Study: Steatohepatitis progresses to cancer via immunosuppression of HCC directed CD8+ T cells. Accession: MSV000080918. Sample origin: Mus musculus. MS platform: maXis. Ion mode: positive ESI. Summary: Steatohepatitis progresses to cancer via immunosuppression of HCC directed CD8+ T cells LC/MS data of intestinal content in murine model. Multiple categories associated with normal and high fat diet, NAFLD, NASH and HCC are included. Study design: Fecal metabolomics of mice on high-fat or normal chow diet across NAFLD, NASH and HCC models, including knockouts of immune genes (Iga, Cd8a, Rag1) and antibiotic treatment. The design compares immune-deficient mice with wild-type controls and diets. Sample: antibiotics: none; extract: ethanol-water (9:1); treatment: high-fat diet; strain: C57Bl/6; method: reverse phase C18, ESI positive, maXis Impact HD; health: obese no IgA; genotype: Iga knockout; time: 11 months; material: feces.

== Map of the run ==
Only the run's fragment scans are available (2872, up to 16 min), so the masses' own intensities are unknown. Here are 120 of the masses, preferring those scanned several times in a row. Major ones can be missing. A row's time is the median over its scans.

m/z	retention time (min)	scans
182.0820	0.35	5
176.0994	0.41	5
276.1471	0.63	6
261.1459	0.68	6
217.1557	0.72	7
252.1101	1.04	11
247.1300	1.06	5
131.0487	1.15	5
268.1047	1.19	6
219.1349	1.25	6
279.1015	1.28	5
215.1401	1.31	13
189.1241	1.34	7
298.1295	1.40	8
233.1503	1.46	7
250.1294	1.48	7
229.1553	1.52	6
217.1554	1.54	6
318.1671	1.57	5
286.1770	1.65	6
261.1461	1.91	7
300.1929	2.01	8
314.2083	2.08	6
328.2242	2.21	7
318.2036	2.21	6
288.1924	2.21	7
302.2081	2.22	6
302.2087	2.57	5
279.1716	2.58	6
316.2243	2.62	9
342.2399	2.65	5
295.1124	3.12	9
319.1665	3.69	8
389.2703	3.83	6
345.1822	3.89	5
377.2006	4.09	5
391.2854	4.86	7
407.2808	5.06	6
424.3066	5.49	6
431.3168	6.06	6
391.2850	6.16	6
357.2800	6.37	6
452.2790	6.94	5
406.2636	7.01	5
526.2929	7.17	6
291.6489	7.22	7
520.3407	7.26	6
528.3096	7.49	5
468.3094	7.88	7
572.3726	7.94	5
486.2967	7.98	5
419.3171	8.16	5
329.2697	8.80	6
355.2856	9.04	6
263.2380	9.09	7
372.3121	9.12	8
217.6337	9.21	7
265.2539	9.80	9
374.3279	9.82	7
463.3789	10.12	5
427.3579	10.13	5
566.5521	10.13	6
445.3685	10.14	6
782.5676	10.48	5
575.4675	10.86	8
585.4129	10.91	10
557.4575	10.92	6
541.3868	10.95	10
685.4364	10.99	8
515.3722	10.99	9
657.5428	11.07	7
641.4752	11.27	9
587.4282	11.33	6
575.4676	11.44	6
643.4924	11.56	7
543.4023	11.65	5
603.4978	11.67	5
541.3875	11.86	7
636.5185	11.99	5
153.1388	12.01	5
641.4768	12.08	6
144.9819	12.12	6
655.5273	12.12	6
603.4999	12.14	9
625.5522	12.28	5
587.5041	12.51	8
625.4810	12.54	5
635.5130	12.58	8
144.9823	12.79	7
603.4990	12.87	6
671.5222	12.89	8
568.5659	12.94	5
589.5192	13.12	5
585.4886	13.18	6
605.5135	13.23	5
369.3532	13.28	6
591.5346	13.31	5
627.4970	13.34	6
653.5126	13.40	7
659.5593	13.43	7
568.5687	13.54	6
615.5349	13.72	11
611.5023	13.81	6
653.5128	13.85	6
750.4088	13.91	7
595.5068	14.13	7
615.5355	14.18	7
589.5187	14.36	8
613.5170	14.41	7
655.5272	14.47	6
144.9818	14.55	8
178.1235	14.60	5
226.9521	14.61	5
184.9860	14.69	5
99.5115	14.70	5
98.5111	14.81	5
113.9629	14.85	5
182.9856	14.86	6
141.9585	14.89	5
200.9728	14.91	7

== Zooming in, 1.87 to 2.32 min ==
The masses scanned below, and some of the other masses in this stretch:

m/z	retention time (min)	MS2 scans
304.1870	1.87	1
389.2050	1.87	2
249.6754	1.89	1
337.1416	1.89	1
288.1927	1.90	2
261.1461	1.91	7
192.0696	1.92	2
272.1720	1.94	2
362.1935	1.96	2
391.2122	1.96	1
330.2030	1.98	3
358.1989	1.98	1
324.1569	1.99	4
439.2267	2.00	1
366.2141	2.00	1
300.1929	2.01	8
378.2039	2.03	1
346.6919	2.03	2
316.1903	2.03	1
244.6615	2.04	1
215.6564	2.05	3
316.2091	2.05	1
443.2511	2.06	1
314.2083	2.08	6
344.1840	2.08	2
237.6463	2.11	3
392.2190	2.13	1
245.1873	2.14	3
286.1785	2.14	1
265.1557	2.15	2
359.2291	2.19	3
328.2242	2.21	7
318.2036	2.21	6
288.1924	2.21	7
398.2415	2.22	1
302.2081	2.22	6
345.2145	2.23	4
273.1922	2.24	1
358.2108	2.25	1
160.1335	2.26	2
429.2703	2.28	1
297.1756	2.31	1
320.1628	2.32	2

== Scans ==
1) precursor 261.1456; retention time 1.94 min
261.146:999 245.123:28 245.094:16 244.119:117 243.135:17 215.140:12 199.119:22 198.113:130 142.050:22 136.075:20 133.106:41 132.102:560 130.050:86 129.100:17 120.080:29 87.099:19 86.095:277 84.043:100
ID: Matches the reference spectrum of gamma-Glutamylleucine. Formula C11H20N2O5, ion [M+H]+, structure CC(C)CC(N=C(O)CCC(N)C(=O)O)C(=O)O. No standard was run, so an isomer is possible. Belongs to Organic acids and derivatives / Carboxylic acids and derivatives.
Annotated peaks:
130.050: C5H8NO3+
132.102: C6H14NO2+
142.050: C6H8NO3+
198.113: C10H16NO3+
244.119: C11H18NO5+
261.146: C11H21N2O5+ precursor

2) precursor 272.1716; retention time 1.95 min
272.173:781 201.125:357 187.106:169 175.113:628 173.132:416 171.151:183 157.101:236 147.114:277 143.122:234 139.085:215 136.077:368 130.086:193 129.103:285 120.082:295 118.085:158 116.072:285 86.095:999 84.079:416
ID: Ion formula probably C11H22N5O3+. This scan alone may not settle the call.

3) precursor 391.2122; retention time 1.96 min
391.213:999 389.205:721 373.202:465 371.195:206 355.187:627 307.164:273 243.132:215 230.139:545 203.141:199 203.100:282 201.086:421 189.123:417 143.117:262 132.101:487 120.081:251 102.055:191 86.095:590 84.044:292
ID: Neutral losses: H2O to 373.202. Small ions: 120.081 C8H10N+, 102.055 C4H8NO2+, 84.044 C4H6NO+.

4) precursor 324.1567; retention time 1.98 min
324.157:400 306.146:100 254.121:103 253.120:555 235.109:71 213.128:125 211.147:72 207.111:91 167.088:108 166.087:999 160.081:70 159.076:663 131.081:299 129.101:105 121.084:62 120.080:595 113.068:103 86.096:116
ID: [M+H]+ of C15H21N3O5; probably Ala-Ser-Phe, CC(N)C(=O)NC(CO)C(=O)NC(Cc1ccccc1)C(=O)O or a near isomer. (p = 0.74).
Annotated peaks:
86.096: C5H12N+
120.080: C8H10N+
129.101: C6H13N2O+
131.081: C5H11N2O2+
159.076: C6H11N2O3+
166.087: C9H12NO2+
235.109: C12H15N2O3+
253.120: C12H17N2O4+
306.146: C15H20N3O4+
324.157: C15H22N3O5+ precursor

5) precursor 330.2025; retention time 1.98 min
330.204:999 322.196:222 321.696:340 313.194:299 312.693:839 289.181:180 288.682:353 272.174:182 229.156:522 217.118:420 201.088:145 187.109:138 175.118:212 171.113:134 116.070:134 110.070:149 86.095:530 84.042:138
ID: Ion formula probably C15H28N3O5+. This scan alone may not settle the call.

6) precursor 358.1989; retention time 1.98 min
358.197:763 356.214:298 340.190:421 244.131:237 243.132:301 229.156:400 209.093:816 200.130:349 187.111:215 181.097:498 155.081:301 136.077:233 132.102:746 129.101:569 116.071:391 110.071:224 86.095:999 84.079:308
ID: Ion C16H28N3O6+, likely [M+H]+ of C16H27N3O6; structure open.

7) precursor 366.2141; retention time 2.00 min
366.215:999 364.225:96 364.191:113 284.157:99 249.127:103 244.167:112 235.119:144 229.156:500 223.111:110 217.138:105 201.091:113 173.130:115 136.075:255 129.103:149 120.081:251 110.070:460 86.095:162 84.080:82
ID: Ion formula probably C17H28N5O4+. This scan alone may not settle the call. (p = 0.71).
Annotated peaks:
84.080: C5H10N+
110.070: C5H8N3+
120.081: C8H10N+
129.103: C6H13N2O+
136.075: C8H10NO+
201.091: C13H13O2+
229.156: C11H21N2O3+
235.119: C11H15N4O2+
249.127: C16H15N3+•
366.215: C17H28N5O4+ precursor
Candidates for C17H27N5O4 [M+H]+, with the chance of each:
0.09 CCC(C)C(NC(=O)C1CCCN1C(=O)C(N)Cc1cnc[nH]1)C(=O)O
0.06 CC(C)CC(NC(=O)C1CCCN1C(=O)C(N)Cc1cnc[nH]1)C(=O)O
0.04 CC(C)CC(NC(=O)C(N)Cc1cnc[nH]1)C(=O)N1CCCC1C(=O)O
0.04 CCC(C)C(NC(=O)C(N)Cc1cnc[nH]1)C(=O)N1CCCC1C(=O)O
0.77 not listed

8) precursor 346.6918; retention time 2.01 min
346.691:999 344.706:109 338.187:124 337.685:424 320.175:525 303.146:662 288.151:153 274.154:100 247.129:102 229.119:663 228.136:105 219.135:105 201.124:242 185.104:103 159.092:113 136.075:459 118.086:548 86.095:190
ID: Small ions: 118.086 C5H12NO2+.

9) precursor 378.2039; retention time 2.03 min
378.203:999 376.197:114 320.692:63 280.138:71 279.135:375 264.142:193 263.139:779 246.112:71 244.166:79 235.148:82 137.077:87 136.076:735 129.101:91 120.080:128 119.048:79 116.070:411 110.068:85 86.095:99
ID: Tentatively Val-Tyr-Pro, CC(C)C(N)C(=O)NC(Cc1ccc(O)cc1)C(=O)N1CCCC1C(=O)O or a related isomer (C19H27N3O5, [M+H]+). (p = 0.50). Class: Carboxylic acids and derivatives.
Annotated peaks:
116.070: C5H10NO2+
119.048: C6H5N3+•
120.080: C8H10N+
129.101: C6H13N2O+
136.076: C8H10NO+
235.148: C18H19+
244.166: C11H22N3O3+
246.112: C14H16NO3+
263.139: C14H19N2O3+
279.135: C14H19N2O4+
378.203: C19H28N3O5+ precursor
Candidates for C19H27N3O5 [M+H]+, with the chance of each:
0.13 Val-Tyr-Pro, CC(C)C(N)C(=O)NC(Cc1ccc(O)cc1)C(=O)N1CCCC1C(=O)O
0.04 Tyr-Val-Pro, CC(C)C(NC(=O)C(N)Cc1ccc(O)cc1)C(=O)N1CCCC1C(=O)O
0.83 not listed

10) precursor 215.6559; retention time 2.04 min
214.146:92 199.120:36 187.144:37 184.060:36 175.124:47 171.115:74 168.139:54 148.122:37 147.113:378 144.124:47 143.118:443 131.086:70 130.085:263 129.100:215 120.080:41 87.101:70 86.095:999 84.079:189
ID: No annotation.

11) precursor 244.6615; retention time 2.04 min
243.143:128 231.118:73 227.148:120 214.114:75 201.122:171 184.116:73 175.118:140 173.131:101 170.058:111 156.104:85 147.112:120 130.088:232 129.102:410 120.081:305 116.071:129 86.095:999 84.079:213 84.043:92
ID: Unassigned.

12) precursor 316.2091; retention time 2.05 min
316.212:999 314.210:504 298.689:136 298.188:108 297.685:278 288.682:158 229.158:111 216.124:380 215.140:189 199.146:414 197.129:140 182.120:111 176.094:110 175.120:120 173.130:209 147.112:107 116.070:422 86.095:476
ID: Small ions: 116.070 C5H10NO2+.

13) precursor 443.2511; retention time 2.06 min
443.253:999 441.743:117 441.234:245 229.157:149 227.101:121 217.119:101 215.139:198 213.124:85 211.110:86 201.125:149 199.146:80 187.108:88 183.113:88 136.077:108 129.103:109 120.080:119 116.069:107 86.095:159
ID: Ion C20H35N4O7+, likely [M+H]+ of C20H34N4O7; structure open. This scan alone may not settle the call. (p = 0.74).
Annotated peaks:
120.080: C8H10N+
129.103: C6H13N2O+
183.113: C9H15N2O2+
187.108: C8H15N2O3+
211.110: C13H13N3+•
213.124: C10H17N2O3+
215.139: C10H19N2O3+
217.119: C9H17N2O4+
229.157: C14H19N3+•
443.253: C20H35N4O7+ precursor

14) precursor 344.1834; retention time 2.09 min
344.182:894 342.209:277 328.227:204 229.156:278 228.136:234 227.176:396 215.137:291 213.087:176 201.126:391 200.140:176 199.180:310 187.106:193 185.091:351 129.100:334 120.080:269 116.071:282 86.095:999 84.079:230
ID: Ion formula probably C15H26N3O6+. This scan alone may not settle the call. (p = 0.81).
Annotated peaks:
116.071: C5H10NO2+
120.080: C8H10N+
185.091: C8H13N2O3+
199.180: C11H23N2O+
200.140: C9H18N3O2+
201.126: C12H15N3+•
213.087: C9H13N2O4+
227.176: C12H23N2O2+
229.156: C11H21N2O3+
344.182: C15H26N3O6+ precursor

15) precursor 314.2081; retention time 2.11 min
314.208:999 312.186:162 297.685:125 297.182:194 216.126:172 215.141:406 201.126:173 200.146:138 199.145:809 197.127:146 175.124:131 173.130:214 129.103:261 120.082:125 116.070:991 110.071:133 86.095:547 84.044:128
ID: Ion C15H28N3O4+, likely [M+H]+ of C15H27N3O4; structure open. This scan alone may not settle the call. (p = 0.91).
Annotated peaks:
84.044: C4H6NO+
110.071: C5H8N3+
120.082: C8H10N+
129.103: C6H13N2O+
199.145: C10H19N2O2+
201.126: C12H15N3+•
215.141: C13H17N3+•
216.126: C13H16N2O+•
297.182: C15H25N2O4+
314.208: C15H28N3O4+ precursor

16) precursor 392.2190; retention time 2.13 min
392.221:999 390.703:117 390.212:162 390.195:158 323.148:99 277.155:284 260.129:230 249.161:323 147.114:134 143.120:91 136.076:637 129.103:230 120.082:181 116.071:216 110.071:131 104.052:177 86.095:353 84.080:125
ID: Small ions: 136.076 C8H10NO+, 129.103 C6H13N2O+, 120.082 C8H10N+, 116.071 C5H10NO2+, 110.071 C5H8N3+, 84.080 C5H10N+.

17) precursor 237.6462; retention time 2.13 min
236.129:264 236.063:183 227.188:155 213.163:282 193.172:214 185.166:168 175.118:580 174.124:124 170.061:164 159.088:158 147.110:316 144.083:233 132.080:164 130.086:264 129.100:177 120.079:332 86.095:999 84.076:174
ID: No confident match or formula.

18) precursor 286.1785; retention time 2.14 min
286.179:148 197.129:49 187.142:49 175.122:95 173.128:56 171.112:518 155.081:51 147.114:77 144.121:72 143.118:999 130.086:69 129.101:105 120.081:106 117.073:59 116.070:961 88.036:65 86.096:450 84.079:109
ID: Ion C13H24N3O4+, likely [M+H]+ of C13H23N3O4; structure open. (p = 0.96). Class: Carboxylic acids and derivatives.
Annotated peaks:
86.096: C5H12N+
116.070: C5H10NO2+
120.081: C8H10N+
129.101: C6H13N2O+
130.086: C6H12NO2+
143.118: C7H15N2O+
155.081: C7H11N2O2+
171.112: C8H15N2O2+
173.128: C8H17N2O2+
175.122: C11H15N2+
197.129: C10H17N2O2+
286.179: C13H24N3O4+ precursor
Candidates for C13H23N3O4 [M+H]+, with the chance of each:
0.26 Gly-Leu-Pro, CC(C)CC(NC(=O)CN)C(=O)N1CCCC1C(=O)O
0.11 Gly-Ile-Pro, CCC(C)C(NC(=O)CN)C(=O)N1CCCC1C(=O)O
0.05 CC(C)CC(N)C(=O)NCC(=O)N1CCCC1C(=O)O
0.58 not listed

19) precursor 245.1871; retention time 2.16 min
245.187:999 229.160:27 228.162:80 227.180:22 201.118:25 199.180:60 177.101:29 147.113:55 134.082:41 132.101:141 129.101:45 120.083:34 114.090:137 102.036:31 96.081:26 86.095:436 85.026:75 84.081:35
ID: Ion formula C12H25N2O3+; adduct and structure open. This scan alone may not settle the call.

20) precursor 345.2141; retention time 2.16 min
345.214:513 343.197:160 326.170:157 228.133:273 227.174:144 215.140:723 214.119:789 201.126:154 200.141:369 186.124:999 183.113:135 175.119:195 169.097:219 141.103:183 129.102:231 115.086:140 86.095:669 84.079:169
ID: Ion C15H29N4O5+, likely [M+H]+ of C15H28N4O5; structure open. (p = 0.96).
Annotated peaks:
115.086: C5H11N2O+
129.102: C6H13N2O+
141.103: C7H13N2O+
169.097: C8H13N2O2+
175.119: C6H15N4O2+
183.113: C9H15N2O2+
186.124: C8H16N3O2+
201.126: C12H15N3+•
214.119: C9H16N3O3+
215.140: C10H19N2O3+
227.174: C12H23N2O2+
228.133: C10H18N3O3+
345.214: C15H29N4O5+ precursor
Candidates for C15H28N4O5 [M+H]+, with the chance of each:
0.07 Asn-Val-Ile, CCC(C)C(NC(=O)C(NC(=O)C(N)CC(N)=O)C(C)C)C(=O)O
0.05 Asn-Val-Leu, CC(C)CC(NC(=O)C(NC(=O)C(N)CC(N)=O)C(C)C)C(=O)O
0.03 Asn-Ile-Val, CCC(C)C(NC(=O)C(N)CC(N)=O)C(=O)NC(C(=O)O)C(C)C
0.85 not listed

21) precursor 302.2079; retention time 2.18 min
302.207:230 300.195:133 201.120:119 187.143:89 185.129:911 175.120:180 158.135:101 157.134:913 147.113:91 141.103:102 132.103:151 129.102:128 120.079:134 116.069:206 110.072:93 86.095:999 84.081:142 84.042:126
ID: Ion C14H28N3O4+, likely [M+H]+ of C14H27N3O4; structure open. This scan alone may not settle the call. (p = 0.93).
Annotated peaks:
84.081: C5H10N+
110.072: C5H8N3+
129.102: C6H13N2O+
141.103: C7H13N2O+
147.113: C6H15N2O2+
157.134: C8H17N2O+
185.129: C9H17N2O2+
302.207: C14H28N3O4+ precursor
Candidates for C14H27N3O4 [M+H]+, with the chance of each:
0.16 Ala-Leu-Val, CC(C)CC(NC(=O)C(C)N)C(=O)NC(C(=O)O)C(C)C
0.08 Ala-Ile-Val, CCC(C)C(NC(=O)C(C)N)C(=O)NC(C(=O)O)C(C)C
0.03 Ala-Val-Leu, CC(C)CC(NC(=O)C(NC(=O)C(C)N)C(C)C)C(=O)O
0.73 not listed

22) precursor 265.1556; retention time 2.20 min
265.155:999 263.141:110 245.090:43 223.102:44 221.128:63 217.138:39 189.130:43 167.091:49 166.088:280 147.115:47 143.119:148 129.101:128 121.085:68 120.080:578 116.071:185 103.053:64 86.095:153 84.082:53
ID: Ion C14H21N2O3+, likely [M+H]+ of C14H20N2O3; structure open. (p = 0.88). Class: Carboxylic acids and derivatives.
Annotated peaks:
103.053: C8H7+
116.071: C5H10NO2+
120.080: C8H10N+
221.128: C12H17N2O2+
265.155: C14H21N2O3+ precursor
Candidates for C14H20N2O3 [M+H]+, with the chance of each:
0.21 2-(5-aminopentanoylamino)-3-phenylpropanoic acid, NCCCCC(=O)NC(Cc1ccccc1)C(=O)O
0.03 Phenamide, CC(C)(N)CC(=O)NC(Cc1ccccc1)C(=O)O
0.76 not listed

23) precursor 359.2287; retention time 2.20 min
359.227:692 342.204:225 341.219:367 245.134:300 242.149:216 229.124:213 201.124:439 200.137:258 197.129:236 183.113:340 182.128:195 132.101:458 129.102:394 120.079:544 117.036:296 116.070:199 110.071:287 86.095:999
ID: Ion formula C16H31N4O5+; adduct and structure open. This scan alone may not settle the call.

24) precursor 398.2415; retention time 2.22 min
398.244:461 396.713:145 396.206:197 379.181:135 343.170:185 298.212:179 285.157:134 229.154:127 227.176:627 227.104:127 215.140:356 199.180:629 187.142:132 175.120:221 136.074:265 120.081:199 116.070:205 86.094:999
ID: Small ions: 120.081 C8H10N+, 116.070 C5H10NO2+.

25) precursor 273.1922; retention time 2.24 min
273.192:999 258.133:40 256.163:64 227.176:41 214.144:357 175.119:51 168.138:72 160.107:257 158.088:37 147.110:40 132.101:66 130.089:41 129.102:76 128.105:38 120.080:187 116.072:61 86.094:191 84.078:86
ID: Ion C12H25N4O3+, likely [M+H]+ of C12H24N4O3; structure open. (p = 0.87). Class: Carboxylic acids and derivatives. This scan alone may not settle the call.
Annotated peaks:
120.080: C8H10N+
129.102: C6H13N2O+
160.107: C6H14N3O2+
168.138: C10H18NO+
175.119: C6H15N4O2+
214.144: C11H20NO3+
273.192: C12H25N4O3+ precursor
Candidates for C12H24N4O3 [M+H]+, with the chance of each:
0.10 CCC(C)C(NC(=O)CCCCNC(=N)N)C(=O)O (in silico)
0.06 CC(C)CC(NC(=O)CCCCNC(=N)N)C(=O)O (in silico)
0.84 not listed

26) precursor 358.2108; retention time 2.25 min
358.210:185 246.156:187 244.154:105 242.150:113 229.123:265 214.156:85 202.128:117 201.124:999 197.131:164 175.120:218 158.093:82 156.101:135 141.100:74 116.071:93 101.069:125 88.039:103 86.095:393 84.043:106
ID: Small ions: 116.071 C5H10NO2+, 88.039 C3H6NO2+.

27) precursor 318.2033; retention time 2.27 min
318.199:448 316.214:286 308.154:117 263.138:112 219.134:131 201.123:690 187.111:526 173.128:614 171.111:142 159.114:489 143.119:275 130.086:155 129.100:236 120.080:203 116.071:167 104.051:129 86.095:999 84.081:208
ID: Ion C14H28N3O5+, likely [M+H]+ of C14H27N3O5; structure open. (p = 0.95). Class: Carboxylic acids and derivatives.
Annotated peaks:
84.081: C5H10N+
86.095: C5H12N+
116.071: C5H10NO2+
120.080: C8H10N+
130.086: C6H12NO2+
159.114: C7H15N2O2+
173.128: C8H17N2O2+
187.111: C11H13N3+•
201.123: C9H17N2O3+
219.134: C9H19N2O4+
318.199: C14H28N3O5+ precursor

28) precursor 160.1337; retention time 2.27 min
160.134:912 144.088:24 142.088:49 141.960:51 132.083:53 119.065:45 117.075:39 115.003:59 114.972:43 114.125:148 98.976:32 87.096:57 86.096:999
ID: Ion formula C8H18NO2+; adduct and structure open. This scan alone may not settle the call. (p = 0.98).
Annotated peaks:
86.096: C5H12N+
160.134: C8H18NO2+ precursor

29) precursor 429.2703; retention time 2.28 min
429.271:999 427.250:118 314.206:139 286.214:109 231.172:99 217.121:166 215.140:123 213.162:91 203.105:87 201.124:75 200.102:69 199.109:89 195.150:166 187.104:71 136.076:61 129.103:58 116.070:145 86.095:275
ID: Ion C20H37N4O6+, likely [M+H]+ of C20H36N4O6; structure open. (p = 0.89). Class: Polypeptides. This scan alone may not settle the call.
Annotated peaks:
116.070: C5H10NO2+
129.103: C6H13N2O+
136.076: C8H10NO+
195.150: C11H19N2O+
199.109: C9H15N2O3+
200.102: C8H14N3O3+
201.124: C9H17N2O3+
203.105: C11H13N3O+•
215.140: C10H19N2O3+
217.121: C12H15N3O+•
231.172: C11H23N2O3+
314.206: C15H28N3O4+
429.271: C20H37N4O6+ precursor

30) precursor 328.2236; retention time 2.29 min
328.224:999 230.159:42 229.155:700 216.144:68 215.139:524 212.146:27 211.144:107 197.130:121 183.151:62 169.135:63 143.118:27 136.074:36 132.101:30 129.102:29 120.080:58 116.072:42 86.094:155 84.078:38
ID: Ion C16H30N3O4+, likely [M+H]+ of C16H29N3O4; structure open. (p = 0.99).
Annotated peaks:
116.072: C5H10NO2+
120.080: C8H10N+
129.102: C6H13N2O+
197.130: C10H17N2O2+
211.144: C11H19N2O2+
215.139: C10H19N2O3+
229.155: C11H21N2O3+
328.224: C16H30N3O4+ precursor
Candidates for C16H29N3O4 [M+H]+, with the chance of each:
0.24 CCC(C)C(NC(=O)C1CCCN1C(=O)C(N)C(C)C)C(=O)O
0.17 Diprotin B, CC(C)CC(NC(=O)C1CCCN1C(=O)C(N)C(C)C)C(=O)O
0.07 Ile-Pro-Val, CCC(C)C(N)C(=O)N1CCCC1C(=O)NC(C(=O)O)C(C)C
0.52 not listed

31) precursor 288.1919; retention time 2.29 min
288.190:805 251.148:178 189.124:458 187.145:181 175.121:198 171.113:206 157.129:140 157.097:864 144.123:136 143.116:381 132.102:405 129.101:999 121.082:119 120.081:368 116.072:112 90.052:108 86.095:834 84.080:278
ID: Ion C13H26N3O4+, likely [M+H]+ of C13H25N3O4; structure open. This scan alone may not settle the call. (p = 0.74).
Annotated peaks:
84.080: C5H10N+
120.081: C8H10N+
132.102: C6H14NO2+
157.097: C7H13N2O2+
171.113: C8H15N2O2+
187.145: C9H19N2O2+
189.124: C8H17N2O3+
288.190: C13H26N3O4+ precursor
Candidates for C13H25N3O4 [M+H]+, with the chance of each:
0.12 Gly-Ile-Val, CCC(C)C(NC(=O)CN)C(=O)NC(C(=O)O)C(C)C
0.07 Val-Gly-Ile, CCC(C)C(NC(=O)CNC(=O)C(N)C(C)C)C(=O)O
0.04 Gly-Val-Ile, CCC(C)C(NC(=O)C(NC(=O)CN)C(C)C)C(=O)O
0.03 Ile-Gly-Val, CCC(C)C(N)C(=O)NCC(=O)NC(C(=O)O)C(C)C
0.03 Val-Gly-Leu, CC(C)CC(NC(=O)CNC(=O)C(N)C(C)C)C(=O)O
0.71 not listed

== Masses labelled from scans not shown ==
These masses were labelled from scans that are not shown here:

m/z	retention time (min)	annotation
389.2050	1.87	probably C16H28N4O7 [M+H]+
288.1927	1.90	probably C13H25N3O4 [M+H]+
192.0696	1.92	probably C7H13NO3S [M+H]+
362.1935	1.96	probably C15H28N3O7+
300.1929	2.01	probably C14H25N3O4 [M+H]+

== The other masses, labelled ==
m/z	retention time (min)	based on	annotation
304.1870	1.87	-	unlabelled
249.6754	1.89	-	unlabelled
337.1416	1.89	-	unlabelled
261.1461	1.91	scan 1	putatively gamma-Glutamylleucine or an isomer, C11H20N2O5 [M+H]+
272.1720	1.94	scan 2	tentatively C11H22N5O3+
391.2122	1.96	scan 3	unlabelled
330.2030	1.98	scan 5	tentatively C15H28N3O5+
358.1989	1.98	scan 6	probably C16H27N3O6 [M+H]+
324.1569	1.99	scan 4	likely Ala-Ser-Phe or an isomer, C15H21N3O5 [M+H]+
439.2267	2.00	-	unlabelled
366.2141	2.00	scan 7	tentatively C17H28N5O4+
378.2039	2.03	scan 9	tentatively Val-Tyr-Pro or an isomer, C19H27N3O5 [M+H]+
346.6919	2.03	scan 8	unlabelled
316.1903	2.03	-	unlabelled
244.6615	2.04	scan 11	unlabelled
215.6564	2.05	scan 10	unlabelled
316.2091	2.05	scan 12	unlabelled
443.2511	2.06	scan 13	probably C20H34N4O7 [M+H]+
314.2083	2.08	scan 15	probably C15H27N3O4 [M+H]+
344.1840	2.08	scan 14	tentatively C15H26N3O6+
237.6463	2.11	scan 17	unlabelled
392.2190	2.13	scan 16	unlabelled
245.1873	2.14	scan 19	probably C12H25N2O3+
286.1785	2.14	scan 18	probably C13H23N3O4 [M+H]+
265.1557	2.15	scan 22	probably C14H20N2O3 [M+H]+
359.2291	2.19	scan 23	probably C16H31N4O5+
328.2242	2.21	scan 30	probably C16H29N3O4 [M+H]+
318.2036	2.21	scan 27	probably C14H27N3O5 [M+H]+
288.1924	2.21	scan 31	probably C13H25N3O4 [M+H]+
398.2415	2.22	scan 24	unlabelled
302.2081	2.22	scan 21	probably C14H27N3O4 [M+H]+
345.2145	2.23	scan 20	probably C15H28N4O5 [M+H]+
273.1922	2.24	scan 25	probably C12H24N4O3 [M+H]+
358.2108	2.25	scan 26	unlabelled
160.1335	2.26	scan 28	probably C8H18NO2+
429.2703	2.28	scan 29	probably C20H36N4O6 [M+H]+
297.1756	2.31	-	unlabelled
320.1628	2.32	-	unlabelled